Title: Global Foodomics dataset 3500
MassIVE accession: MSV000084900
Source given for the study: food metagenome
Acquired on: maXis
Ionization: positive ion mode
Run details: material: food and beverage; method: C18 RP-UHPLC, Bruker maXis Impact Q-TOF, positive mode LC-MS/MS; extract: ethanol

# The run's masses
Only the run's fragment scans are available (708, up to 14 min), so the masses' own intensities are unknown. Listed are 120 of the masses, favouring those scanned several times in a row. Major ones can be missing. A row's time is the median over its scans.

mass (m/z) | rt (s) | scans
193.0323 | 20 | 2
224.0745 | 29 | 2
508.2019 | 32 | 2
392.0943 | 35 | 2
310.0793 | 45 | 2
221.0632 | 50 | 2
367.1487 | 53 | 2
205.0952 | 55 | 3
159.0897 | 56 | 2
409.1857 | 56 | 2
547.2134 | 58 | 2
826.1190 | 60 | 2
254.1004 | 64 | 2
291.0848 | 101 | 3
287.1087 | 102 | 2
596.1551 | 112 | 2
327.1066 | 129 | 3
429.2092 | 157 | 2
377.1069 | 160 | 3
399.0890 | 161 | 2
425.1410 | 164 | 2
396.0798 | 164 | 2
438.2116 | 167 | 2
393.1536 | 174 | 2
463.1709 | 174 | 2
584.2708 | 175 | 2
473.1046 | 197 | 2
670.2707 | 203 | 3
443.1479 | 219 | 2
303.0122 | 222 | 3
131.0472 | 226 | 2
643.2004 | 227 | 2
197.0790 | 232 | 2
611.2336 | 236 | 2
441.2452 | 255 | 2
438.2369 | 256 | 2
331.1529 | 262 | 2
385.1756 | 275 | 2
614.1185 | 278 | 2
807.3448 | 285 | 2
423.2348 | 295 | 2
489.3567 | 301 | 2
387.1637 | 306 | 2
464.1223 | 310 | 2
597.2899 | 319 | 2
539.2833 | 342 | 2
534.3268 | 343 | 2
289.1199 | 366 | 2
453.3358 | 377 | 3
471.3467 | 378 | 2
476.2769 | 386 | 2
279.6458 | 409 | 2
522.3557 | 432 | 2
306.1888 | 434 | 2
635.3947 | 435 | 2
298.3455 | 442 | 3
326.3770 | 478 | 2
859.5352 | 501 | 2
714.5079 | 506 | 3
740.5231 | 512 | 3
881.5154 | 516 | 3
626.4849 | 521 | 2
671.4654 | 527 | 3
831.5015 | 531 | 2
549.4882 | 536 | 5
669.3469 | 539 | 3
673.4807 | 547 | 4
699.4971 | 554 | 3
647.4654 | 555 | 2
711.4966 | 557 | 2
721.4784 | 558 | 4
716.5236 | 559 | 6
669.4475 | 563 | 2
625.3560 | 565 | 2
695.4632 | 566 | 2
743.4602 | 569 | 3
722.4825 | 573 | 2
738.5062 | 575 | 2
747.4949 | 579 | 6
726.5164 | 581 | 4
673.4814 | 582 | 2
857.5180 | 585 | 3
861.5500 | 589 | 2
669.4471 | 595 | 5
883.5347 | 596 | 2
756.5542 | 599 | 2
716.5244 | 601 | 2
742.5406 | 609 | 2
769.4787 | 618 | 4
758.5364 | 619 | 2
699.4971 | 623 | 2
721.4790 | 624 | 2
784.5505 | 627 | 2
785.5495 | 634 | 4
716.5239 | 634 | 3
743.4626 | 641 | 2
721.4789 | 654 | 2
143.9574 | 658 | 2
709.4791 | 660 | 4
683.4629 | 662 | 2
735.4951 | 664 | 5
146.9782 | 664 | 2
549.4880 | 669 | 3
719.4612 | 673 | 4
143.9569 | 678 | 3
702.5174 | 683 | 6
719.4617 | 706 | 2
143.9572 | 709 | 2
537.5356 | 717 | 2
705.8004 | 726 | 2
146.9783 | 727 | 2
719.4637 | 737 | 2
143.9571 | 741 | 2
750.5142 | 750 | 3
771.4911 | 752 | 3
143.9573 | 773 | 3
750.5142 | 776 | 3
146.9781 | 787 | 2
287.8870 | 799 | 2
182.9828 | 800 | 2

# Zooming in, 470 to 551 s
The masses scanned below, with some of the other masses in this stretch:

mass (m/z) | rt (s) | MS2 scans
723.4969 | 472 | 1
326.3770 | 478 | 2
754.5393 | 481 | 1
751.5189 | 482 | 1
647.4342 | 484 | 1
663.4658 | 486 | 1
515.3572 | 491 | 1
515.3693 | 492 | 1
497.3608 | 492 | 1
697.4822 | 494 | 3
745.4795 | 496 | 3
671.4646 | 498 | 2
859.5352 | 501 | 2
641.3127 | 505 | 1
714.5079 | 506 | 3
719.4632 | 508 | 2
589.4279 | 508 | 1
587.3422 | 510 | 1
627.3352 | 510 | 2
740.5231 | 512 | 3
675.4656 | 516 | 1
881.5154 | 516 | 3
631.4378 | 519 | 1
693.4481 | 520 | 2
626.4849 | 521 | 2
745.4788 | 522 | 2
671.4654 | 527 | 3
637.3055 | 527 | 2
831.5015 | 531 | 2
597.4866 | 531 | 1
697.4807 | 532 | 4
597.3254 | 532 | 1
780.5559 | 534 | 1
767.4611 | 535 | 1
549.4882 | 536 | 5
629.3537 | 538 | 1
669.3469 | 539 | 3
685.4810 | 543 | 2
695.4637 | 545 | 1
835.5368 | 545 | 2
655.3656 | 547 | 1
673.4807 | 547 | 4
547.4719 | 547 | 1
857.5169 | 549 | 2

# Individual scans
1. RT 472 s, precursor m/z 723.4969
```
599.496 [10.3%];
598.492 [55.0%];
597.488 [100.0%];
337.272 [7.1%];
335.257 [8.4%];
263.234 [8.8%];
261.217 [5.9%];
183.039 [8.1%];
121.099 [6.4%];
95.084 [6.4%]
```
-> Likely formula C41H71O8P ([M+H]+, ion C41H72O8P+).

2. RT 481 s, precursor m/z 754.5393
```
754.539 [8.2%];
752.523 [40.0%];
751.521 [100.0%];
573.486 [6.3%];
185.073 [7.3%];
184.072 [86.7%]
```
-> Fragments are those of a phosphatidylcholine. Mass fits PC 34:4, C42H76NO8P, as [M+H]+.
Peak assignments: m/z 573.486 C37H65O4+

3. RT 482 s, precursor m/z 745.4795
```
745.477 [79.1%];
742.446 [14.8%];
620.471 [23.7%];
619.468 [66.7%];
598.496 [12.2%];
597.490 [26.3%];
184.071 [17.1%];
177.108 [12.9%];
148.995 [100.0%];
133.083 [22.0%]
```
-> Likely formula C41H71O8P ([M+Na]+, ion C41H71NaO8P+).
Peak assignments: m/z 148.995 C2H7NaO4P+; m/z 177.108 C8H17O4+; m/z 745.477 C41H71NaO8P+ (precursor)

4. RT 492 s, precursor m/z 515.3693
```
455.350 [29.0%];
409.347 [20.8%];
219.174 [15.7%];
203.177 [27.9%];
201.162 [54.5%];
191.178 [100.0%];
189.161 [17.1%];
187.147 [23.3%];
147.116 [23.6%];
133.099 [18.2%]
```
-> Likely formula C32H50O5 ([M+H]+, ion C32H51O5+). Class: Prenol lipids.
Peak assignments: m/z 133.099 C10H13+; m/z 147.116 C11H15+; m/z 187.147 C14H19+; m/z 189.161 C14H21+; m/z 191.178 C14H23+; m/z 201.162 C15H21+; m/z 203.177 C15H23+; m/z 219.174 C15H23O+; m/z 455.350 C30H47O3+

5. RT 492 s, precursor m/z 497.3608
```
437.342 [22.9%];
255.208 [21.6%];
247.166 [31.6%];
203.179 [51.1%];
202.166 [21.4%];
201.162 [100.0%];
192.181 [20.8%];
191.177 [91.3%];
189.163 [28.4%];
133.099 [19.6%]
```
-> Appears at about the same time as scan 4, and together they fit one molecule, C32H50O5, as [M+H]+ there and [M+H-H2O]+ here. That would make the ion C32H49O4+.
Peak assignments: m/z 133.099 C10H13+; m/z 189.163 C14H21+; m/z 191.177 C14H23+; m/z 201.162 C15H21+; m/z 203.179 C15H23+; m/z 247.166 C16H23O2+; m/z 255.208 C19H27+; m/z 437.342 C30H45O2+

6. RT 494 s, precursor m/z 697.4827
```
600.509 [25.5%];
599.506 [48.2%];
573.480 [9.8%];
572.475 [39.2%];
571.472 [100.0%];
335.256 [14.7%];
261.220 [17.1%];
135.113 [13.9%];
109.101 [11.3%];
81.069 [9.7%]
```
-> The ion is C39H70O8P+.

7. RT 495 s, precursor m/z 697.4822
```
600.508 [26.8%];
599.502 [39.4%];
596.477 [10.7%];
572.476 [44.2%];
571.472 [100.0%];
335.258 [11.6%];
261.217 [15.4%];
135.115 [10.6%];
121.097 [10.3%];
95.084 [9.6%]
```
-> [M+H]+ of C39H69O8P; a weak lead is CCC=CCC=CCC=CCCCCCCCC(=O)OC(COC(=O)CCCCCCCC=CCCCCCC)COP(=O)(O)OCC or something close to it. Class: Glycerophospholipids.
Chance of each structure for C39H69O8P [M+H]+: 0.17 CCC=CCC=CCC=CCCCCCCCC(=O)OC(COC(=O)CCCCCCCC=CCCCCCC)COP(=O)(O)OCC; 0.06 CCC=CCC=CCC=CCCCCCCCCCC(=O)OC(COC(=O)CCCCCCCC=CCCCC)COP(=O)(O)OCC; 0.04 CCC=CCC=CCC=CCCCCCCCC(=O)OCC(COP(=O)(O)OCC)OC(=O)CCCCCCCC=CCCCCCC (in silico); 0.73 not listed
Peak assignments: m/z 95.084 C7H11+; m/z 135.115 C10H15+; m/z 261.217 C18H29O+; m/z 335.258 C21H35O3+; m/z 599.502 C39H67O4+

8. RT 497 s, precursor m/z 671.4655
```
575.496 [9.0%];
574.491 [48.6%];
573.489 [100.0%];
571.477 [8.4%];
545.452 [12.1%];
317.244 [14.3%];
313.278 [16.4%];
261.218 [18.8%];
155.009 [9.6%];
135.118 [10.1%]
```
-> The ion is C37H68O8P+.

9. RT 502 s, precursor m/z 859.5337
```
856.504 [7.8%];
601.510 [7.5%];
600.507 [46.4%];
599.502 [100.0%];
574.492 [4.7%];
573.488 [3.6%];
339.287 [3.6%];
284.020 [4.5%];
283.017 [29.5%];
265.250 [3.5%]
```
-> Tentatively the lipid PI 36:4 (C45H79O13P, [M+H]+).

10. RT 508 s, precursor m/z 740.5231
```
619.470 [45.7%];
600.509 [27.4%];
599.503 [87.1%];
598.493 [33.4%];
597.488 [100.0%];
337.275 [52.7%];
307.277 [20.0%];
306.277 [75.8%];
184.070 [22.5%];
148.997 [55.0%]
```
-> Tentative composition C41H75NO8P+.

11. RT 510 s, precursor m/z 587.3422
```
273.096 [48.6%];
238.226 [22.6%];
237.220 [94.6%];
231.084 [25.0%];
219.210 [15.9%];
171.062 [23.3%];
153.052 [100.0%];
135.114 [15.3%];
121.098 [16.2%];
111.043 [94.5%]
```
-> Unknown.

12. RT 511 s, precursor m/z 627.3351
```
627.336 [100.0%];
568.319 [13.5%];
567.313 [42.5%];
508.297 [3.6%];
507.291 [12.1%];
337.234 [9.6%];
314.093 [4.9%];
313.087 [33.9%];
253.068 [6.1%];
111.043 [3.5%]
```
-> Neutral formula C30H52O12 ([M+Na]+); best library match PEFA - D-mannitol-2,3,6-triacetate-3-(acetyloxy)-hexadecanoate, SMILES CCCCCCCCCCCCCC(CC(=O)OCC(OC(C)=O)C(OC(C)=O)C(O)C(O)COC(C)=O)OC(C)=O. Branching and double-bond position are not determined by this spectrum.
Peak assignments: m/z 111.043 C6H7O2+

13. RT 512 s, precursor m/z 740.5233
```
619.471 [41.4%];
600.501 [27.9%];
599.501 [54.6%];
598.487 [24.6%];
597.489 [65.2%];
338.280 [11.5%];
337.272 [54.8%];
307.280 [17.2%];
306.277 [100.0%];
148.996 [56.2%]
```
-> Tentative composition C41H75NO8P+. Class: Glycerophospholipids.
Peak assignments: m/z 306.277 C20H36NO+; m/z 598.487 C35H69NO4P+; m/z 599.501 C39H67O4+; m/z 600.501 C35H71NO4P+

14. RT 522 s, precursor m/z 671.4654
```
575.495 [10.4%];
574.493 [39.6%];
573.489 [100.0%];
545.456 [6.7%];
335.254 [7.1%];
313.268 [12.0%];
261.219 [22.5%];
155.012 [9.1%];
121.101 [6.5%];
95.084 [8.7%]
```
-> The ion is C37H68O8P+.

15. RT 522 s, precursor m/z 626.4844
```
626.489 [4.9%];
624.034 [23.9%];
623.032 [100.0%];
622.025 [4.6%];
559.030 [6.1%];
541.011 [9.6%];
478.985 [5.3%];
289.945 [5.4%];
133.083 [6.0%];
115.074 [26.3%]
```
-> Tentative composition C32H68NO10+. This scan alone may not settle the call. Much of the strong signal is not assigned to this ion.

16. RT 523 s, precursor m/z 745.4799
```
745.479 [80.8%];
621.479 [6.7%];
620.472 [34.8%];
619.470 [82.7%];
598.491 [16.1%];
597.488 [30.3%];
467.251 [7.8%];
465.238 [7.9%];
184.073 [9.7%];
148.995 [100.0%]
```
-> Likely formula C41H71O8P ([M+Na]+, ion C41H71NaO8P+).

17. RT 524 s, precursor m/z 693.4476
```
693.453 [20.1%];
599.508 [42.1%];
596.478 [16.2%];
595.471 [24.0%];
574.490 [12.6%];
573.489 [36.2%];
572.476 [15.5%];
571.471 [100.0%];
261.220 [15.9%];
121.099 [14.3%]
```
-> The ion is C37H67NaO8P+. Another ion of the same compound would help confirm this.

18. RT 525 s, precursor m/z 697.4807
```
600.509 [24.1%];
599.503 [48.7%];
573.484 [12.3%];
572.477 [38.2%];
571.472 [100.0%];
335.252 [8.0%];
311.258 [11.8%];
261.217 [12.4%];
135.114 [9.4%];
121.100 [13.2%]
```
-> The ion is C39H70O8P+. Class: Glycerophospholipids.
Peak assignments: m/z 121.100 C9H13+; m/z 135.114 C10H15+; m/z 261.217 C18H29O+; m/z 311.258 C19H35O3+; m/z 335.252 C21H35O3+; m/z 573.484 C37H65O4+; m/z 599.503 C39H67O4+

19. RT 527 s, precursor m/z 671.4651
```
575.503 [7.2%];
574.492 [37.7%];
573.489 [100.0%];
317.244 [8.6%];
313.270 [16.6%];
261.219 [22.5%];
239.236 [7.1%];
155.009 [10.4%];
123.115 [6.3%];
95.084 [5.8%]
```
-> The ion is C37H68O8P+.

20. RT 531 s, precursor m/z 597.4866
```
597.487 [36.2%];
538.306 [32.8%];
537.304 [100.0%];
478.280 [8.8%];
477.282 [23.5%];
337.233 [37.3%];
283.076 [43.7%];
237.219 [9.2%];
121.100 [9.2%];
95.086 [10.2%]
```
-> Tentative composition C39H65O4+. This scan alone may not settle the call.

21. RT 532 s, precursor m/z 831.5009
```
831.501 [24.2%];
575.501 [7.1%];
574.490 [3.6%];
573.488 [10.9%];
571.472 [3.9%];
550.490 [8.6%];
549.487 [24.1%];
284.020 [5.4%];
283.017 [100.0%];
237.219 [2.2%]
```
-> Likely formula C41H77O13P ([M+Na]+, ion C41H77NaO13P+). Class: Glycerophospholipids.
Peak assignments: m/z 549.487 C35H65O4+

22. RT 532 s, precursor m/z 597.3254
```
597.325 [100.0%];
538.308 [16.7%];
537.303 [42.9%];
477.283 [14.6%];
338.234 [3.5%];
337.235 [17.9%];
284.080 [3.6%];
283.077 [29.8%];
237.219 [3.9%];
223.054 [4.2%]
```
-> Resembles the [M+Na]+ spectrum of PEFA - D-mannitol-2,3,6-triacetate-3-(acetyloxy)-hexadecanoate (CCCCCCCCCCCCCC(CC(=O)OCC(OC(C)=O)C(OC(C)=O)C(O)C(O)COC(C)=O)OC(C)=O, m/z 627.3351); the precursor differs by -CH2O. Likely C29H50O11, observed as [M+Na]+. The formula is firmer than the structure.
Peak assignments: m/z 237.219 C16H29O+; m/z 477.283 C27H41O7+

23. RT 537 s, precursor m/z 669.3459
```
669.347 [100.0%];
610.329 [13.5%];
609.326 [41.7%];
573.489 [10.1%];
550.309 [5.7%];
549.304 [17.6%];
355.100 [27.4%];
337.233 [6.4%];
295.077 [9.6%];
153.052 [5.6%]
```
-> [M+Na]+ of C32H54O13; a weak lead is CCCCCCCCCCCCCC(CC(=O)OCC(OC(C)=O)C(OC(C)=O)C(O)C(COC(C)=O)OC(C)=O)OC(C)=O or something close to it.
Chance of each structure for C32H54O13 [M+Na]+: 0.16 CCCCCCCCCCCCCC(CC(=O)OCC(OC(C)=O)C(OC(C)=O)C(O)C(COC(C)=O)OC(C)=O)OC(C)=O; 0.14 CCCCCCCCCCCCCC(CC(=O)OCC(OC(C)=O)C(O)C(OC(C)=O)C(COC(C)=O)OC(C)=O)OC(C)=O; 0.70 not listed
Peak assignments: m/z 549.304 C30H45O9+; m/z 609.326 C32H49O11+

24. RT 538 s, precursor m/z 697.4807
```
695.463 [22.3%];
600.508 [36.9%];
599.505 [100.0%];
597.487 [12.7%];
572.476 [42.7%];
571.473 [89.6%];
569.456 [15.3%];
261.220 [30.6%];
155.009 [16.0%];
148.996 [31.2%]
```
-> Tentative composition C39H70O8P+.

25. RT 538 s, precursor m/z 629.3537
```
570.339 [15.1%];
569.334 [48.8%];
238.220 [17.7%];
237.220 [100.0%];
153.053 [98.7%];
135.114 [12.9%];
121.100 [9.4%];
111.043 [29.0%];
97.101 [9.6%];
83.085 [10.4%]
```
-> Low-mass fragments fit 97.101 C7H13+, 83.085 C6H11+.

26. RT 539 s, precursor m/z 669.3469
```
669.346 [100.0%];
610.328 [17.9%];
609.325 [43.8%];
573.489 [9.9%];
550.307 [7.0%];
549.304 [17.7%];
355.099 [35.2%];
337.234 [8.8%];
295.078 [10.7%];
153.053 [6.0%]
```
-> [M+Na]+ of C32H54O13; a weak lead is CCCCCCCCCCCCCC(CC(=O)OCC(OC(C)=O)C(OC(C)=O)C(O)C(COC(C)=O)OC(C)=O)OC(C)=O or something close to it.
Chance of each structure for C32H54O13 [M+Na]+: 0.16 CCCCCCCCCCCCCC(CC(=O)OCC(OC(C)=O)C(OC(C)=O)C(O)C(COC(C)=O)OC(C)=O)OC(C)=O; 0.14 CCCCCCCCCCCCCC(CC(=O)OCC(OC(C)=O)C(O)C(OC(C)=O)C(COC(C)=O)OC(C)=O)OC(C)=O; 0.70 not listed
Peak assignments: m/z 153.053 C8H9O3+; m/z 609.325 C32H49O11+

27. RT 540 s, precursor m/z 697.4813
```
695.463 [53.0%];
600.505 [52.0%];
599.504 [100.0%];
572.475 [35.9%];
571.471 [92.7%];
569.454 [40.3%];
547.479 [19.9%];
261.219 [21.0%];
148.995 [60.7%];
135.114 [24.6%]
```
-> Tentative composition C39H70O8P+.
Peak assignments: m/z 135.114 C10H15+; m/z 261.219 C18H29O+; m/z 571.471 C37H63O4+

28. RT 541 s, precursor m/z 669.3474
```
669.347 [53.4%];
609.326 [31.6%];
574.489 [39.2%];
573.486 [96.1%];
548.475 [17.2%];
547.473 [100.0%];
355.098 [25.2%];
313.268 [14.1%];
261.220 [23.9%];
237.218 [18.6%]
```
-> Neutral losses: C2H4O2 to 609.326.

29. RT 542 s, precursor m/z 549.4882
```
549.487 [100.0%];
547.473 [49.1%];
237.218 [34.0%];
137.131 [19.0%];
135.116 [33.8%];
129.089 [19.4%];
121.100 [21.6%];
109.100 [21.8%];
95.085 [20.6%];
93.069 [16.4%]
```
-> The ion is C35H65O4+. Class: Glycerolipids.
Peak assignments: m/z 93.069 C7H9+; m/z 95.085 C7H11+; m/z 109.100 C8H13+; m/z 121.100 C9H13+; m/z 129.089 C7H13O2+; m/z 135.116 C10H15+; m/z 137.131 C10H17+; m/z 237.218 C16H29O+; m/z 549.487 C35H65O4+ (precursor)

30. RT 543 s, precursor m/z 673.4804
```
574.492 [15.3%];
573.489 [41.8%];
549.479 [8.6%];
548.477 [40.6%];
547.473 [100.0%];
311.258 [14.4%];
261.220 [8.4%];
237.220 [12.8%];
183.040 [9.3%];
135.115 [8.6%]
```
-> The ion is C37H70O8P+. Class: Glycerophospholipids.
Peak assignments: m/z 135.115 C10H15+; m/z 237.220 C16H29O+; m/z 261.220 C18H29O+; m/z 311.258 C19H35O3+; m/z 573.489 C34H70O4P+

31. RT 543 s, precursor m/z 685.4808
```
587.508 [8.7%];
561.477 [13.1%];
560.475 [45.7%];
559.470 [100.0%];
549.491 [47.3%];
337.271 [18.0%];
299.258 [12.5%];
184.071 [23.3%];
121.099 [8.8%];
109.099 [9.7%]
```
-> Likely formula C38H69O8P ([M+H]+, ion C38H70O8P+).
Chance of each structure for C38H69O8P [M+H]+: 0.52 CCC=CCC=CCC=CCCCCCCCC(=O)OC(COC(=O)CCCCCCCCCCCCCC)COP(=O)(O)OCC; 0.48 not listed
Peak assignments: m/z 109.099 C8H13+; m/z 121.099 C9H13+; m/z 299.258 C18H35O3+; m/z 337.271 C21H37O3+; m/z 559.470 C36H63O4+

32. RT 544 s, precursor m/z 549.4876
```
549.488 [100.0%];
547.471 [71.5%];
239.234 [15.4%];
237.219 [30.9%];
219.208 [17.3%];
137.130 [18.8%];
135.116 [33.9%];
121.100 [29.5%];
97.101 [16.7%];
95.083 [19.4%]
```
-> Tentative composition C35H65O4+.
Peak assignments: m/z 95.083 C7H11+; m/z 97.101 C7H13+; m/z 121.100 C9H13+; m/z 135.116 C10H15+; m/z 137.130 C10H17+; m/z 219.208 C16H27+; m/z 237.219 C16H29O+; m/z 239.234 C16H31O+; m/z 549.488 C35H65O4+ (precursor)

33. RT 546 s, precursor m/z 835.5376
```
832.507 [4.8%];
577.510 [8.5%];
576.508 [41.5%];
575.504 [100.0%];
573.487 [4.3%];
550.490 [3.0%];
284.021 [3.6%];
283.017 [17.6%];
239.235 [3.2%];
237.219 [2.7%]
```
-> Tentatively the lipid PI 34:2 (C43H79O13P, [M+H]+).
Peak assignments: m/z 573.487 C37H65O4+; m/z 575.504 C34H72O4P+

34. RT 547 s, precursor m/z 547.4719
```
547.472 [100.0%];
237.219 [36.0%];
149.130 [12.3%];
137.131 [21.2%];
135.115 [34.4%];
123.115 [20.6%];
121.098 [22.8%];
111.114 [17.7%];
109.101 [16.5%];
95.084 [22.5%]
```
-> Tentative composition C35H63O4+.
Peak assignments: m/z 95.084 C7H11+; m/z 109.101 C8H13+; m/z 111.114 C8H15+; m/z 121.098 C9H13+; m/z 123.115 C9H15+; m/z 135.115 C10H15+; m/z 137.131 C10H17+; m/z 149.130 C11H17+; m/z 237.219 C16H29O+; m/z 547.472 C35H63O4+ (precursor)

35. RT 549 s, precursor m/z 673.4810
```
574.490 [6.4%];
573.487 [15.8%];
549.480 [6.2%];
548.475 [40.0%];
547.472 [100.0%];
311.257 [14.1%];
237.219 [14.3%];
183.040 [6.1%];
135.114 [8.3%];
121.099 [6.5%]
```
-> CCCCCCC=CCCCCCCCC(=O)OCC(COP(=O)(O)OCC)OC(=O)CCCCCCCC=CCCCCCC or a close isomer (C37H69O8P, [M+H]+). Class: Glycerophospholipids.
Chance of each structure for C37H69O8P [M+H]+: 0.27 CCCCCCC=CCCCCCCCC(=O)OCC(COP(=O)(O)OCC)OC(=O)CCCCCCCC=CCCCCCC; 0.06 CCCCCC=CCCCCCCCC(=O)OCC(COP(=O)(O)OCC)OC(=O)CCCCCCCC=CCCCCCCC; 0.05 CCCCCC=CCC=CCCCCCCCC(=O)OC(COC(=O)CCCCCCCCCCCCC)COP(=O)(O)OCC; 0.04 CCCC=CCCCCCCCC(=O)OCC(COP(=O)(O)OCC)OC(=O)CCCCCCCC=CCCCCCCCCC; 0.58 not listed
Peak assignments: m/z 121.099 C9H13+; m/z 135.114 C10H15+; m/z 237.219 C16H29O+; m/z 311.257 C19H35O3+; m/z 547.472 C35H63O4+; m/z 573.487 C37H65O4+

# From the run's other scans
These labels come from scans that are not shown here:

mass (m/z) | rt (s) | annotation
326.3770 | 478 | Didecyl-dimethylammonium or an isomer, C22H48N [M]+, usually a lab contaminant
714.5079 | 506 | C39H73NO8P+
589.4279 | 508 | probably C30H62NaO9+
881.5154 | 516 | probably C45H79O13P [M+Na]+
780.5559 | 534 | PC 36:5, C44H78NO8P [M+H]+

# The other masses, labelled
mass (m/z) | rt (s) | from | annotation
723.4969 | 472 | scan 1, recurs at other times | probably C41H71O8P [M+H]+ (perhaps background, or a peak's tail)
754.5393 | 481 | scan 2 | PC 34:4, C42H76NO8P [M+H]+
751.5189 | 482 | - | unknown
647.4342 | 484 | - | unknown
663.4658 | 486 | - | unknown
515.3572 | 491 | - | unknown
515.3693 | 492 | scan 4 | probably C32H50O5 [M+H]+
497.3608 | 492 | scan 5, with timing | probably [M+H-H2O]+ of the molecule that gives 515.3693 (C32H50O5)
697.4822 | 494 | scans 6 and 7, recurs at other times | tentatively CCC=CCC=CCC=CCCCCCCCC(=O)OC(COC(=O)CCCCCCCC=CCCCCCC)COP(=O)(O)OCC or an isomer, C39H69O8P [M+H]+ (perhaps background, or a peak's tail)
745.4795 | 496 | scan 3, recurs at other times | probably C41H71O8P [M+Na]+ (perhaps background, or a peak's tail)
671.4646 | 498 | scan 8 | probably C37H68O8P+
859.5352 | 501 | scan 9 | tentatively PI 36:4, C45H79O13P [M+H]+
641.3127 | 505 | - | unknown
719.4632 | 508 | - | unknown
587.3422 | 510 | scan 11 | unknown
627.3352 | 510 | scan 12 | putatively PEFA - D-mannitol-2,3,6-triacetate-3-(acetyloxy)-hexadecanoate or an isomer, C30H52O12 [M+Na]+
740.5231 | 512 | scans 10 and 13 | tentatively C41H75NO8P+
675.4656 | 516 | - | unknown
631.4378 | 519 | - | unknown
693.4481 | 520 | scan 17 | probably C37H67NaO8P+
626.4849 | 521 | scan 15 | tentatively C32H68NO10+ (the spectrum may be mixed)
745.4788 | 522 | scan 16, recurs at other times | probably C41H71O8P [M+Na]+ (perhaps background, or a peak's tail)
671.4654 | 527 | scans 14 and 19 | probably C37H68O8P+
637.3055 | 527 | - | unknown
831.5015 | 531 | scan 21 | probably C41H77O13P [M+Na]+
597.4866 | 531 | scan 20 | tentatively C39H65O4+
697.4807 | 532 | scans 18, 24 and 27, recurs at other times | C39H70O8P+ (perhaps background, or a peak's tail)
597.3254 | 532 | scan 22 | probably C29H50O11 [M+Na]+
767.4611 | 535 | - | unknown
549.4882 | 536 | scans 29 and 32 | C35H65O4+
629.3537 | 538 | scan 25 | unknown
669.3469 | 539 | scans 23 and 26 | tentatively CCCCCCCCCCCCCC(CC(=O)OCC(OC(C)=O)C(OC(C)=O)C(O)C(COC(C)=O)OC(C)=O)OC(C)=O or an isomer, C32H54O13 [M+Na]+
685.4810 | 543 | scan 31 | probably C38H69O8P [M+H]+
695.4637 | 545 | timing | probably [M+Na]+ of the molecule that gives 673.4807 (C37H69O8P)
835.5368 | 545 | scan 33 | tentatively PI 34:2, C43H79O13P [M+H]+
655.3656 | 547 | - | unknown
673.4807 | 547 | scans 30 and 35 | CCCCCCC=CCCCCCCCC(=O)OCC(COP(=O)(O)OCC)OC(=O)CCCCCCCC=CCCCCCC or an isomer, C37H69O8P [M+H]+
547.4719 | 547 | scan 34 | tentatively C35H63O4+
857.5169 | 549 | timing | probably [M+Na]+ of the molecule that gives 835.5368 (tentatively PI 34:2)

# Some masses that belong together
- At 492 s, 2 masses probably come from one molecule, C32H50O5: 515.3693 [M+H]+ and 497.3608 [M+H-H2O]+.
- At 545 s, 2 masses probably come from one molecule, tentatively PI 34:2 (C43H79O13P): 835.5368 [M+H]+ and 857.5169 [M+Na]+.
- At 547 s, 2 masses probably come from one molecule, CCCCCCC=CCCCCCCCC(=O)OCC(COP(=O)(O)OCC)OC(=O)CCCCCCCC=CCCCCCC or an isomer (C37H69O8P): 673.4807 [M+H]+ and 695.4637 [M+Na]+.